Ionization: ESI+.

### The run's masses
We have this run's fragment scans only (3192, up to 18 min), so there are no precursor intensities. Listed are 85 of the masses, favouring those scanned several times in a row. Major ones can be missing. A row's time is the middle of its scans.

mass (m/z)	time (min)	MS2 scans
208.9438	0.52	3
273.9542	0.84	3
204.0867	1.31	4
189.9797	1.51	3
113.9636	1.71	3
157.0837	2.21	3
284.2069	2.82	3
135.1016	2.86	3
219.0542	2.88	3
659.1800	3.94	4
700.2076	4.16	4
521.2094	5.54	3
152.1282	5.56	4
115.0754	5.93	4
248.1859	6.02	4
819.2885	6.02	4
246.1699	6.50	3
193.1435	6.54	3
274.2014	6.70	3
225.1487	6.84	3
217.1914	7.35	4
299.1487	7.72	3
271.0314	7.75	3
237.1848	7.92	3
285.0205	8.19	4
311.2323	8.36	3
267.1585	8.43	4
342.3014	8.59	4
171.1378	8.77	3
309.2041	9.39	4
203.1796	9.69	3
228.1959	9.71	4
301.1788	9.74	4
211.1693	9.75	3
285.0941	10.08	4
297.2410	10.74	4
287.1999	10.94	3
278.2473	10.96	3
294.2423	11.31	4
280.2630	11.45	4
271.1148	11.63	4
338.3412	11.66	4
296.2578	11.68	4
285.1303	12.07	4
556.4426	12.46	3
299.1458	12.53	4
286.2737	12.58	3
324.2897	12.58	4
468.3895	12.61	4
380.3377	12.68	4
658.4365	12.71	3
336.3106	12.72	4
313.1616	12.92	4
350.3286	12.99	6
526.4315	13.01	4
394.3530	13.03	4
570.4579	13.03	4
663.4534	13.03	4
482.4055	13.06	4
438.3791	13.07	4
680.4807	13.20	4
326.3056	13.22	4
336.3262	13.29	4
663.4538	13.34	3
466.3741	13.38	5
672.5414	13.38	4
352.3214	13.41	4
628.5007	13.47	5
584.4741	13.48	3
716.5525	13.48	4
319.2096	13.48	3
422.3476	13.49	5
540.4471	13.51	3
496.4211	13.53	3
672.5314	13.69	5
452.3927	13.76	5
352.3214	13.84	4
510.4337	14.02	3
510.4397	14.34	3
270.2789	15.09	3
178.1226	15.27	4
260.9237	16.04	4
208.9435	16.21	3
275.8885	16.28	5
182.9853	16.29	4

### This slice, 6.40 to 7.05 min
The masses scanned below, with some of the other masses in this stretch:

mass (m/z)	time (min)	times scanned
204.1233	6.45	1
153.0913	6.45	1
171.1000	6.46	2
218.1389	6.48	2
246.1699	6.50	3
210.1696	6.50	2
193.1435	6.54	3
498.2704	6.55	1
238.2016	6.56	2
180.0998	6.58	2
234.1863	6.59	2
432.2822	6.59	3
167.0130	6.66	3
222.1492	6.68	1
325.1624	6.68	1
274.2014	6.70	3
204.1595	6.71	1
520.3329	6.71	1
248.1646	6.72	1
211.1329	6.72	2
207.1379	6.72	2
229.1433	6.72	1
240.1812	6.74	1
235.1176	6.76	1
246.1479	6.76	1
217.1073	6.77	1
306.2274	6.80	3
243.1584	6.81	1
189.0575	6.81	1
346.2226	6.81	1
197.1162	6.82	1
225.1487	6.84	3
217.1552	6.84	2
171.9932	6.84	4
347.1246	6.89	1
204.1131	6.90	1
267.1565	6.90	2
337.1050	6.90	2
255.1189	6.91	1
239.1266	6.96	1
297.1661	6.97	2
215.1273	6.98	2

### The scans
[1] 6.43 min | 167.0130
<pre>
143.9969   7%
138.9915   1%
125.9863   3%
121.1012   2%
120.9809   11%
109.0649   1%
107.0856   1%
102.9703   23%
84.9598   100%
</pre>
Reads as inorganic or metal-containing ion.

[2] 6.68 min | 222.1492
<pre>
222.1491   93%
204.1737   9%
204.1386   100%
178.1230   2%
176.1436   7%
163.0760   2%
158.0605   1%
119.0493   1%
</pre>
Ion formula C13H20NO2+; adduct and structure open.
Assigned peaks: m/z 176.1436 C12H18N+ (loss of CH2O2) | m/z 204.1386 C13H18NO+ (loss of H2O) | m/z 222.1491 C13H20NO2+ (precursor)

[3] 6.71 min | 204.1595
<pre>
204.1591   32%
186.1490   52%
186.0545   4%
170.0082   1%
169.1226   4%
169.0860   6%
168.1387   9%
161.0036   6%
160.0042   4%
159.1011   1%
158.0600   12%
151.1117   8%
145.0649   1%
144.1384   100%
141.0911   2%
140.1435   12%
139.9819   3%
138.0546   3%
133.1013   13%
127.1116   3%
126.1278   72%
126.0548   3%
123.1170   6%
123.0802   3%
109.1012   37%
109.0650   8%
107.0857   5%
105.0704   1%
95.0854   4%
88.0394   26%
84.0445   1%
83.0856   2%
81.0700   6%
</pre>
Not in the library, but it fragments like 2-amino-3-hydroxynonanoic acid (CCCCCCC(O)C(N)C(=O)O) offset by +14.0157 = +CH2. Ion C10H22NO3+, neutral C10H21NO3. Treat the relationship as a lead only.
Assigned peaks: m/z 81.0700 C6H9+ | m/z 83.0856 C6H11+ | m/z 88.0394 C3H6NO2+ | m/z 95.0854 C7H11+ | m/z 107.0857 C8H11+ | m/z 109.0650 C7H9O+ | m/z 109.1012 C8H13+ | m/z 123.1170 C9H15+ | m/z 126.1278 C8H16N+ (loss of C2H6O3) | m/z 127.1116 C8H15O+ (loss of C2H7NO2) | m/z 140.1435 C9H18N+ (loss of CH2O2 + H2O) | m/z 144.1384 C8H18NO+ (loss of C2H4O2) | m/z 151.1117 C10H15O+ (loss of 2 H2O + NH3) | m/z 168.1387 C10H18NO+ (loss of 2 H2O) | m/z 169.1226 C10H17O2+ (loss of H2O + NH3) | m/z 186.1490 C10H20NO2+ (loss of H2O) | m/z 204.1591 C10H22NO3+ (precursor)

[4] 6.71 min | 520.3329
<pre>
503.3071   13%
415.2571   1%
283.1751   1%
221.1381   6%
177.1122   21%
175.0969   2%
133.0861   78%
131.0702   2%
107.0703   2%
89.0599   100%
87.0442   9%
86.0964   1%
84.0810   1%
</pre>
Neutral formula C22H46O12 ([M+NH4]+); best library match undecaethylene glycol, SMILES OCCOCCOCCOCCOCCOCCOCCOCCOCCOCCOCCO.
Assigned peaks: m/z 87.0442 C4H7O2+ | m/z 89.0599 C4H9O2+ | m/z 131.0702 C6H11O3+ | m/z 133.0861 C6H13O3+ | m/z 175.0969 C8H15O4+ | m/z 177.1122 C8H17O4+ | m/z 221.1381 C10H21O5+ | m/z 503.3071 C22H47O12+ (loss of NH3)

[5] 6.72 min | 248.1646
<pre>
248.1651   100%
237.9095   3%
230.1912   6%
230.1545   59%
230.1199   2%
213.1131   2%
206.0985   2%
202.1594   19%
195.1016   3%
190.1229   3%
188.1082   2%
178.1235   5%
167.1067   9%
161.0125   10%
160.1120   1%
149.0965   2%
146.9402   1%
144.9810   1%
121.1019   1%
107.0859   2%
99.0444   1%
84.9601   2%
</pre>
Ion formula C15H22NO2+; adduct and structure open.
Assigned peaks: m/z 167.1067 C10H15O2+ (loss of C5H7N) | m/z 178.1235 C11H16NO+ (loss of C4H6O) | m/z 190.1229 C12H16NO+ (loss of C3H6O) | m/z 202.1594 C14H20N+ (loss of CH2O2) | m/z 230.1545 C15H20NO+ (loss of H2O) | m/z 248.1651 C15H22NO2+ (precursor)

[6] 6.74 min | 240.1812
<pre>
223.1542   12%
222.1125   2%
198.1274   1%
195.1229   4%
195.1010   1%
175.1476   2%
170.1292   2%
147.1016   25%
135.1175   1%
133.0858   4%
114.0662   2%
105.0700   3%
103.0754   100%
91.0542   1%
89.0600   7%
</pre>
Best structure, with high confidence: Tetraglyme, COCCOCCOCCOCCOC (C10H22O5, [M+NH4]+). Class: Organooxygen compounds.
Candidates for C10H22O5 [M+NH4]+, with the chance of each: Tetraglyme, COCCOCCOCCOCCOC 0.96 | other 0.04
Assigned peaks: m/z 89.0600 C4H9O2+ | m/z 103.0754 C5H11O2+ | m/z 147.1016 C7H15O3+ | m/z 223.1542 C10H23O5+ (loss of NH3)

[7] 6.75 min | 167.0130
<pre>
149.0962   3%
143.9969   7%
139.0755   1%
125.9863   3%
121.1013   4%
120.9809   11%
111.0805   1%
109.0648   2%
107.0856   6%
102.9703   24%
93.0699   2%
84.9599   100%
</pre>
Reads as inorganic or metal-containing ion.

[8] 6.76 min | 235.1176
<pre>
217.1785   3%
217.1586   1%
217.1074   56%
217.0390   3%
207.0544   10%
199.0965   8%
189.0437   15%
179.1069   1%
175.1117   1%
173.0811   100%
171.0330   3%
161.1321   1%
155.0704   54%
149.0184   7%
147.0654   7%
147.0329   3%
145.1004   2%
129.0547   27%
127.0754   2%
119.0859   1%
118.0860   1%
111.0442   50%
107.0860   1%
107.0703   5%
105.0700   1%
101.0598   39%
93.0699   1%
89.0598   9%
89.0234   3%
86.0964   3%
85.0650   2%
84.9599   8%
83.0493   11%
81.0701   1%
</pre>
Tentatively 6-[2-(2-hydroxyethoxy)ethoxy]-6-oxohexanoic acid, O=C(O)CCCCC(=O)OCCOCCO (C10H18O6, [M+H]+).
Candidates for C10H18O6 [M+H]+, with the chance of each: 6-[2-(2-hydroxyethoxy)ethoxy]-6-oxohexanoic acid, O=C(O)CCCCC(=O)OCCOCCO 0.53 | bis(2-hydroxyethyl) hexanedioate, O=C(CCCCC(=O)OCCO)OCCO 0.18 | other 0.29
Assigned peaks: m/z 83.0493 C5H7O+ | m/z 89.0598 C4H9O2+ | m/z 101.0598 C5H9O2+ | m/z 107.0703 C4H11O3+ | m/z 111.0442 C6H7O2+ | m/z 129.0547 C6H9O3+ | m/z 147.0654 C6H11O4+ (loss of C4H8O2) | m/z 155.0704 C8H11O3+ | m/z 173.0811 C8H13O4+ (loss of C2H6O2) | m/z 199.0965 C10H15O4+ (loss of 2 H2O) | m/z 217.1074 C10H17O5+ (loss of H2O)

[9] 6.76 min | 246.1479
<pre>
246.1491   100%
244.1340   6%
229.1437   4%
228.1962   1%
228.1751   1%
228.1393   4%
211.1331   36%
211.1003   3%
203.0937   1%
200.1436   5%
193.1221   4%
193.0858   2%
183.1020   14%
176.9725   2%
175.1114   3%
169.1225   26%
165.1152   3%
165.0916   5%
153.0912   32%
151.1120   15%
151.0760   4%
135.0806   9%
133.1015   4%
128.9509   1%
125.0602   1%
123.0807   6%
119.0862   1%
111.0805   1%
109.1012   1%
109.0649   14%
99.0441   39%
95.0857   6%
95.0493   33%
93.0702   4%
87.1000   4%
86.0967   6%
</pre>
Best ion formula, uncertain: C15H20NO2+.
Assigned peaks: m/z 86.0967 C5H12N+ | m/z 93.0702 C7H9+ | m/z 95.0493 C6H7O+ | m/z 95.0857 C7H11+ | m/z 99.0441 C5H7O2+ | m/z 109.0649 C7H9O+ | m/z 123.0807 C8H11O+ | m/z 133.1015 C10H13+ | m/z 135.0806 C9H11O+ | m/z 151.0760 C9H11O2+ (loss of C6H9N) | m/z 151.1120 C10H15O+ (loss of C5H5NO) | m/z 153.0912 C9H13O2+ (loss of C6H7N) | m/z 165.0916 C10H13O2+ (loss of C5H7N) | m/z 169.1225 C10H17O2+ (loss of C5H3N) | m/z 175.1114 C12H15O+ (loss of C3H5NO) | m/z 193.1221 C12H17O2+ (loss of C3H3N) | m/z 200.1436 C14H18N+ (loss of CH2O2) | m/z 228.1393 C15H18NO+ (loss of H2O) | m/z 246.1491 C15H20NO2+ (precursor)

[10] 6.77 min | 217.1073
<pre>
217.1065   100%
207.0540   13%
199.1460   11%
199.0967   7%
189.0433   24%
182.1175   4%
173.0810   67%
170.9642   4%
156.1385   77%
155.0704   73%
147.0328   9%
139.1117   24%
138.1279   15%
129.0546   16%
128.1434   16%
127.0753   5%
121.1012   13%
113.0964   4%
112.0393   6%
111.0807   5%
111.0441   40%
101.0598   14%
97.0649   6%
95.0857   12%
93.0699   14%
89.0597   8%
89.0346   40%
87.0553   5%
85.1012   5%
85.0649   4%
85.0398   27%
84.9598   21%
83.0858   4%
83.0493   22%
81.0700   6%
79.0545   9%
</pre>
Elutes with scan 8, and the two masses fit one molecule, C10H18O6, as [M+H]+ there and [M+H-H2O]+ here. The ion is then C10H17O5+.
Assigned peaks: m/z 79.0545 C6H7+ | m/z 81.0700 C6H9+ | m/z 83.0493 C5H7O+ | m/z 83.0858 C6H11+ | m/z 85.0649 C5H9O+ | m/z 85.1012 C6H13+ | m/z 89.0597 C4H9O2+ | m/z 93.0699 C7H9+ | m/z 95.0857 C7H11+ | m/z 97.0649 C6H9O+ | m/z 101.0598 C5H9O2+ | m/z 111.0441 C6H7O2+ | m/z 111.0807 C7H11O+ | m/z 113.0964 C7H13O+ | m/z 121.1012 C9H13+ (loss of CH4O5) | m/z 127.0753 C7H11O2+ (loss of C3H6O3) | m/z 129.0546 C6H9O3+ (loss of C4H8O2) | m/z 139.1117 C9H15O+ (loss of CH2O4) | m/z 155.0704 C8H11O3+ (loss of C2H6O2) | m/z 173.0810 C8H13O4+ (loss of C2H4O) | m/z 199.0967 C10H15O4+ (loss of H2O) | m/z 217.1065 C10H17O5+ (precursor)

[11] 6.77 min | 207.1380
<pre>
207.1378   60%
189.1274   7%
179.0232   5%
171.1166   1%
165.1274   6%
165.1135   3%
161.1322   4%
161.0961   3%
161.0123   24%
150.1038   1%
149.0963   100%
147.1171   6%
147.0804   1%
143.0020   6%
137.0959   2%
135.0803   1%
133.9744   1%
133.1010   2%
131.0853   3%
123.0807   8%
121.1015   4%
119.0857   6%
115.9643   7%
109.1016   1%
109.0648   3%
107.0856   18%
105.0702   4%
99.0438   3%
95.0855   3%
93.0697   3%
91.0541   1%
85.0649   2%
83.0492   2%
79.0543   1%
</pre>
Ion formula C13H19O2+; adduct and structure open. A better scan would help confirm this.
Candidates for C13H18O2 [M+H]+, with the chance of each: 4-Oxo-b-ionone, CC(=O)C=CC1=C(C)C(=O)CCC1(C)C 0.15 | 1-(2,5,5-trimethylcyclohexa-1,3-dien-1-yl)butane-1,3-dione, CC(=O)CC(=O)C1=C(C)C=CC(C)(C)C1 0.07 | CC(=O)CC=C1C(C(C)=O)=CCC1(C)C 0.06 | other 0.72
Assigned peaks: m/z 105.0702 C8H9+ | m/z 107.0856 C8H11+ | m/z 119.0857 C9H11+ (loss of C4H8O2) | m/z 121.1015 C9H13+ (loss of C4H6O2) | m/z 123.0807 C8H11O+ (loss of C5H8O) | m/z 147.1171 C11H15+ (loss of C2H4O2) | m/z 149.0963 C10H13O+ (loss of C3H6O) | m/z 165.1274 C11H17O+ (loss of C2H2O) | m/z 189.1274 C13H17O+ (loss of H2O) | m/z 207.1378 C13H19O2+ (precursor)

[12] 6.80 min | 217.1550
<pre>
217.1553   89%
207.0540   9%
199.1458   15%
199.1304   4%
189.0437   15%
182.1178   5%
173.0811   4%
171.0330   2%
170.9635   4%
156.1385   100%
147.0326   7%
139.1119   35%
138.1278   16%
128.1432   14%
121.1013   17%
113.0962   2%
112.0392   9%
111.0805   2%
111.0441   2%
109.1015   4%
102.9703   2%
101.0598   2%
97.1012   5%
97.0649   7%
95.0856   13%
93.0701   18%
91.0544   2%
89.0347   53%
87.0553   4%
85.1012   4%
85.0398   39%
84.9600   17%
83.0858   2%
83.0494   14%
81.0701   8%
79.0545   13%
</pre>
Ion C10H21N2O3+, likely [M+H]+ of C10H20N2O3; structure open.
Assigned peaks: m/z 79.0545 C6H7+ | m/z 81.0701 C6H9+ | m/z 83.0494 C5H7O+ | m/z 85.0398 C3H5N2O+ | m/z 89.0347 C2H5N2O2+ | m/z 93.0701 C7H9+ | m/z 95.0856 C7H11+ | m/z 97.0649 C6H9O+ | m/z 97.1012 C7H13+ | m/z 112.0392 C5H6NO2+ | m/z 121.1013 C9H13+ | m/z 128.1432 C8H18N+ (loss of C2H3NO3) | m/z 138.1278 C9H16N+ (loss of CH5NO3) | m/z 139.1119 C9H15O+ (loss of CH6N2O2) | m/z 156.1385 C9H18NO+ (loss of CH3NO2) | m/z 182.1178 C10H16NO2+ (loss of H2O + NH3) | m/z 217.1553 C10H21N2O3+ (precursor)

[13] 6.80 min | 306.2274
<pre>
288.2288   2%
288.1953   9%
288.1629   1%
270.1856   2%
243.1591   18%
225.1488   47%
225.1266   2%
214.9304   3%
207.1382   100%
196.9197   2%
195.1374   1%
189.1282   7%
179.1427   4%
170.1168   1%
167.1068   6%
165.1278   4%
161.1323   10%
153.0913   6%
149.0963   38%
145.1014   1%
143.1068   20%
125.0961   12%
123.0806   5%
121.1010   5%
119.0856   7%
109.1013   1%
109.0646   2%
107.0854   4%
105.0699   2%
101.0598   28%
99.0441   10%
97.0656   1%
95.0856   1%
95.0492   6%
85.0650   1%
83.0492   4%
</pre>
Ion C15H32NO5+, likely [M+NH4]+ of C15H28O5; structure open.
Assigned peaks: m/z 95.0492 C6H7O+ | m/z 99.0441 C5H7O2+ | m/z 101.0598 C5H9O2+ | m/z 119.0856 C9H11+ | m/z 121.1010 C9H13+ | m/z 123.0806 C8H11O+ | m/z 125.0961 C8H13O+ | m/z 143.1068 C8H15O2+ | m/z 149.0963 C10H13O+ | m/z 153.0913 C9H13O2+ | m/z 161.1323 C12H17+ | m/z 167.1068 C10H15O2+ | m/z 189.1282 C13H17O+ | m/z 207.1382 C13H19O2+ | m/z 225.1488 C13H21O3+ | m/z 243.1591 C13H23O4+

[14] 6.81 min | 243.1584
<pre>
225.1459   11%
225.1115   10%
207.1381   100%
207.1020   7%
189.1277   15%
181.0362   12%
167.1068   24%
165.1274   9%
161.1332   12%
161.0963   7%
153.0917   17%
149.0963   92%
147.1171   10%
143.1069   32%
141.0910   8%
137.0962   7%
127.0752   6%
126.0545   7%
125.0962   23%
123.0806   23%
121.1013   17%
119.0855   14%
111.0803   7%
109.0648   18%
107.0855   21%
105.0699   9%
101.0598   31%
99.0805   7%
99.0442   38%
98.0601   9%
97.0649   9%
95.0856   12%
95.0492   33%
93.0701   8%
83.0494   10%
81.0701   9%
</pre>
Ion formula C13H23O4+; adduct and structure open.
Assigned peaks: m/z 81.0701 C6H9+ | m/z 83.0494 C5H7O+ | m/z 93.0701 C7H9+ | m/z 95.0492 C6H7O+ | m/z 95.0856 C7H11+ | m/z 97.0649 C6H9O+ | m/z 99.0442 C5H7O2+ | m/z 99.0805 C6H11O+ | m/z 101.0598 C5H9O2+ | m/z 105.0699 C8H9+ | m/z 107.0855 C8H11+ | m/z 109.0648 C7H9O+ | m/z 111.0803 C7H11O+ | m/z 119.0855 C9H11+ | m/z 121.1013 C9H13+ | m/z 123.0806 C8H11O+ | m/z 125.0962 C8H13O+ | m/z 127.0752 C7H11O2+ | m/z 137.0962 C9H13O+ | m/z 141.0910 C8H13O2+ | m/z 143.1069 C8H15O2+ | m/z 147.1171 C11H15+ | m/z 149.0963 C10H13O+ | m/z 153.0917 C9H13O2+ (loss of C4H10O2) | m/z 161.0963 C11H13O+ | m/z 161.1332 C12H17+ | m/z 165.1274 C11H17O+ (loss of C2H6O3) | m/z 167.1068 C10H15O2+ (loss of C3H8O2) | m/z 189.1277 C13H17O+ (loss of 3 H2O) | m/z 207.1381 C13H19O2+ (loss of 2 H2O)

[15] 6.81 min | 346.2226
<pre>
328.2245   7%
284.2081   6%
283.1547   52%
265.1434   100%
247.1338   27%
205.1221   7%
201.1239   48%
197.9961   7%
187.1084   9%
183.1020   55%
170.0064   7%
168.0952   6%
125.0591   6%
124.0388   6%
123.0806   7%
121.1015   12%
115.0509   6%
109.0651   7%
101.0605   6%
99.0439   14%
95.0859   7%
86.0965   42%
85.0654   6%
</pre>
Ion formula C17H32NO6+; adduct and structure open.
Assigned peaks: m/z 85.0654 C5H9O+ | m/z 95.0859 C7H11+ | m/z 99.0439 C5H7O2+ | m/z 101.0605 C5H9O2+ | m/z 109.0651 C7H9O+ | m/z 121.1015 C9H13+ | m/z 123.0806 C8H11O+ | m/z 125.0591 C7H9O2+ | m/z 183.1020 C10H15O3+ | m/z 247.1338 C15H19O3+ | m/z 265.1434 C15H21O4+ | m/z 283.1547 C15H23O5+

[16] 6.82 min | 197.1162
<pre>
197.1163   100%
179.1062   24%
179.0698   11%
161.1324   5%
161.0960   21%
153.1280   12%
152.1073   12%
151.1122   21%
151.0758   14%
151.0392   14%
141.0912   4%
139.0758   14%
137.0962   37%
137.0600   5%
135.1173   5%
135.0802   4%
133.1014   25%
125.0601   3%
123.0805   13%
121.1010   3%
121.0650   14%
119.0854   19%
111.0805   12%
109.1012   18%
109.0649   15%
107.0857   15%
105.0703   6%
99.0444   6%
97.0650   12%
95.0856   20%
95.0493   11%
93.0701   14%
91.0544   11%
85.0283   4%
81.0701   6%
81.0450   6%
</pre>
Ion C11H17O3+, likely [M+H]+ of C11H16O3; structure open.
Candidates for C11H16O3 [M+H]+, with the chance of each: Loliolide, CC1(C)CC(O)CC2(C)OC(=O)C=C12 0.14 | other 0.86
Assigned peaks: m/z 81.0701 C6H9+ | m/z 85.0283 C4H5O2+ | m/z 91.0544 C7H7+ | m/z 93.0701 C7H9+ | m/z 95.0493 C6H7O+ | m/z 95.0856 C7H11+ | m/z 97.0650 C6H9O+ | m/z 99.0444 C5H7O2+ (loss of C6H10O) | m/z 105.0703 C8H9+ (loss of C3H8O3) | m/z 107.0857 C8H11+ (loss of C3H6O3) | m/z 109.0649 C7H9O+ (loss of C4H8O2) | m/z 109.1012 C8H13+ (loss of C3H4O3) | m/z 111.0805 C7H11O+ (loss of C4H6O2) | m/z 119.0854 C9H11+ (loss of C2H6O3) | m/z 121.0650 C8H9O+ (loss of C3H8O2) | m/z 121.1010 C9H13+ (loss of C2H4O3) | m/z 123.0805 C8H11O+ (loss of C3H6O2) | m/z 125.0601 C7H9O2+ (loss of C4H8O) | m/z 133.1014 C10H13+ (loss of CH2O2 + H2O) | m/z 135.0802 C9H11O+ (loss of C2H6O2) | m/z 135.1173 C10H15+ (loss of CH2O3) | m/z 137.0600 C8H9O2+ (loss of C3H8O) | m/z 137.0962 C9H13O+ (loss of C2H4O2) | m/z 139.0758 C8H11O2+ (loss of C3H6O) | m/z 141.0912 C8H13O2+ (loss of C3H4O) | m/z 151.0758 C9H11O2+ (loss of C2H6O) | m/z 151.1122 C10H15O+ (loss of CH2O2) | m/z 153.1280 C10H17O+ (loss of CO2) | m/z 161.0960 C11H13O+ (loss of 2 H2O) | m/z 179.1062 C11H15O2+ (loss of H2O) | m/z 197.1163 C11H17O3+ (precursor)

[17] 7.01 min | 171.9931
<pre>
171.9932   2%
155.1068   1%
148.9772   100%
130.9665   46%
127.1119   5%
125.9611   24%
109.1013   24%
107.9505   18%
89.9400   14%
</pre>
Reads as inorganic or metal-containing ion.

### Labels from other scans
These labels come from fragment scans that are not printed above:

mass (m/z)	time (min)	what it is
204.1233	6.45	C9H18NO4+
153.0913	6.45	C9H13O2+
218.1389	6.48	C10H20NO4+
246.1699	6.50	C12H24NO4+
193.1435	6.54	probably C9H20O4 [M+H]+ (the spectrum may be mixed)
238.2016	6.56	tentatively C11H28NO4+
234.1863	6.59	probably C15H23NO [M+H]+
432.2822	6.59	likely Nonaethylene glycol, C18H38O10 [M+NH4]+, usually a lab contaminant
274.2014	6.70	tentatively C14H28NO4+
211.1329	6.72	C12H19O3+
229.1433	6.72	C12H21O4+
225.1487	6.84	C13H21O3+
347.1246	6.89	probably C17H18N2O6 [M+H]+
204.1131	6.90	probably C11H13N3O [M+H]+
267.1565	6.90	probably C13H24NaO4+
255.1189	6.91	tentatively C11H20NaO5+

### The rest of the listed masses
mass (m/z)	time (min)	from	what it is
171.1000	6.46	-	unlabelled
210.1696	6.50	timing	probably [M+NH4]+ of the molecule that gives 193.1435 (C9H20O4)
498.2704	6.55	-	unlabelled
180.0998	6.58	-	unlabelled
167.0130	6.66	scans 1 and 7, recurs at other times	probably an inorganic or metal-containing ion (perhaps background, or a peak's tail)
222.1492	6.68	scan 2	C13H20NO2+
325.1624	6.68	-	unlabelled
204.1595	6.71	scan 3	C10H22NO3+
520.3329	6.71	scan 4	putatively undecaethylene glycol, C22H46O12 [M+NH4]+, usually a lab contaminant
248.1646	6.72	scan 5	C15H22NO2+
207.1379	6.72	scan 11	probably C13H19O2+
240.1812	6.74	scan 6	Tetraglyme, C10H22O5 [M+NH4]+, usually a lab contaminant
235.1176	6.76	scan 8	tentatively 6-[2-(2-hydroxyethoxy)ethoxy]-6-oxohexanoic acid, C10H18O6 [M+H]+, usually a lab contaminant
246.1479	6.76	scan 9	tentatively C15H20NO2+
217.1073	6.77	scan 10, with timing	probably [M+H-H2O]+ of the molecule that gives 235.1176 (C10H18O6), usually a lab contaminant
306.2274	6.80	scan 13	probably C15H28O5 [M+NH4]+
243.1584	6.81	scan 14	C13H23O4+
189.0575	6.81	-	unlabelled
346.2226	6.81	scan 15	C17H32NO6+
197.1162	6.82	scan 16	probably C11H16O3 [M+H]+
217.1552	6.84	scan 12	probably C10H20N2O3 [M+H]+
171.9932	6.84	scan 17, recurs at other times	probably an inorganic or metal-containing ion (perhaps background, or a peak's tail)
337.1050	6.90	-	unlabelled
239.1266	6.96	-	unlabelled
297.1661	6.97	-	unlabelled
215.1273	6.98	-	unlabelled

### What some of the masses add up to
- At 6.54 min, 2 masses probably come from one molecule, C9H20O4: 193.1435 [M+H]+ and 210.1696 [M+NH4]+.
- At 6.76 min, 2 masses probably come from one molecule, tentatively 6-[2-(2-hydroxyethoxy)ethoxy]-6-oxohexanoic acid (C10H18O6), usually a lab contaminant: 235.1176 [M+H]+ and 217.1073 [M+H-H2O]+.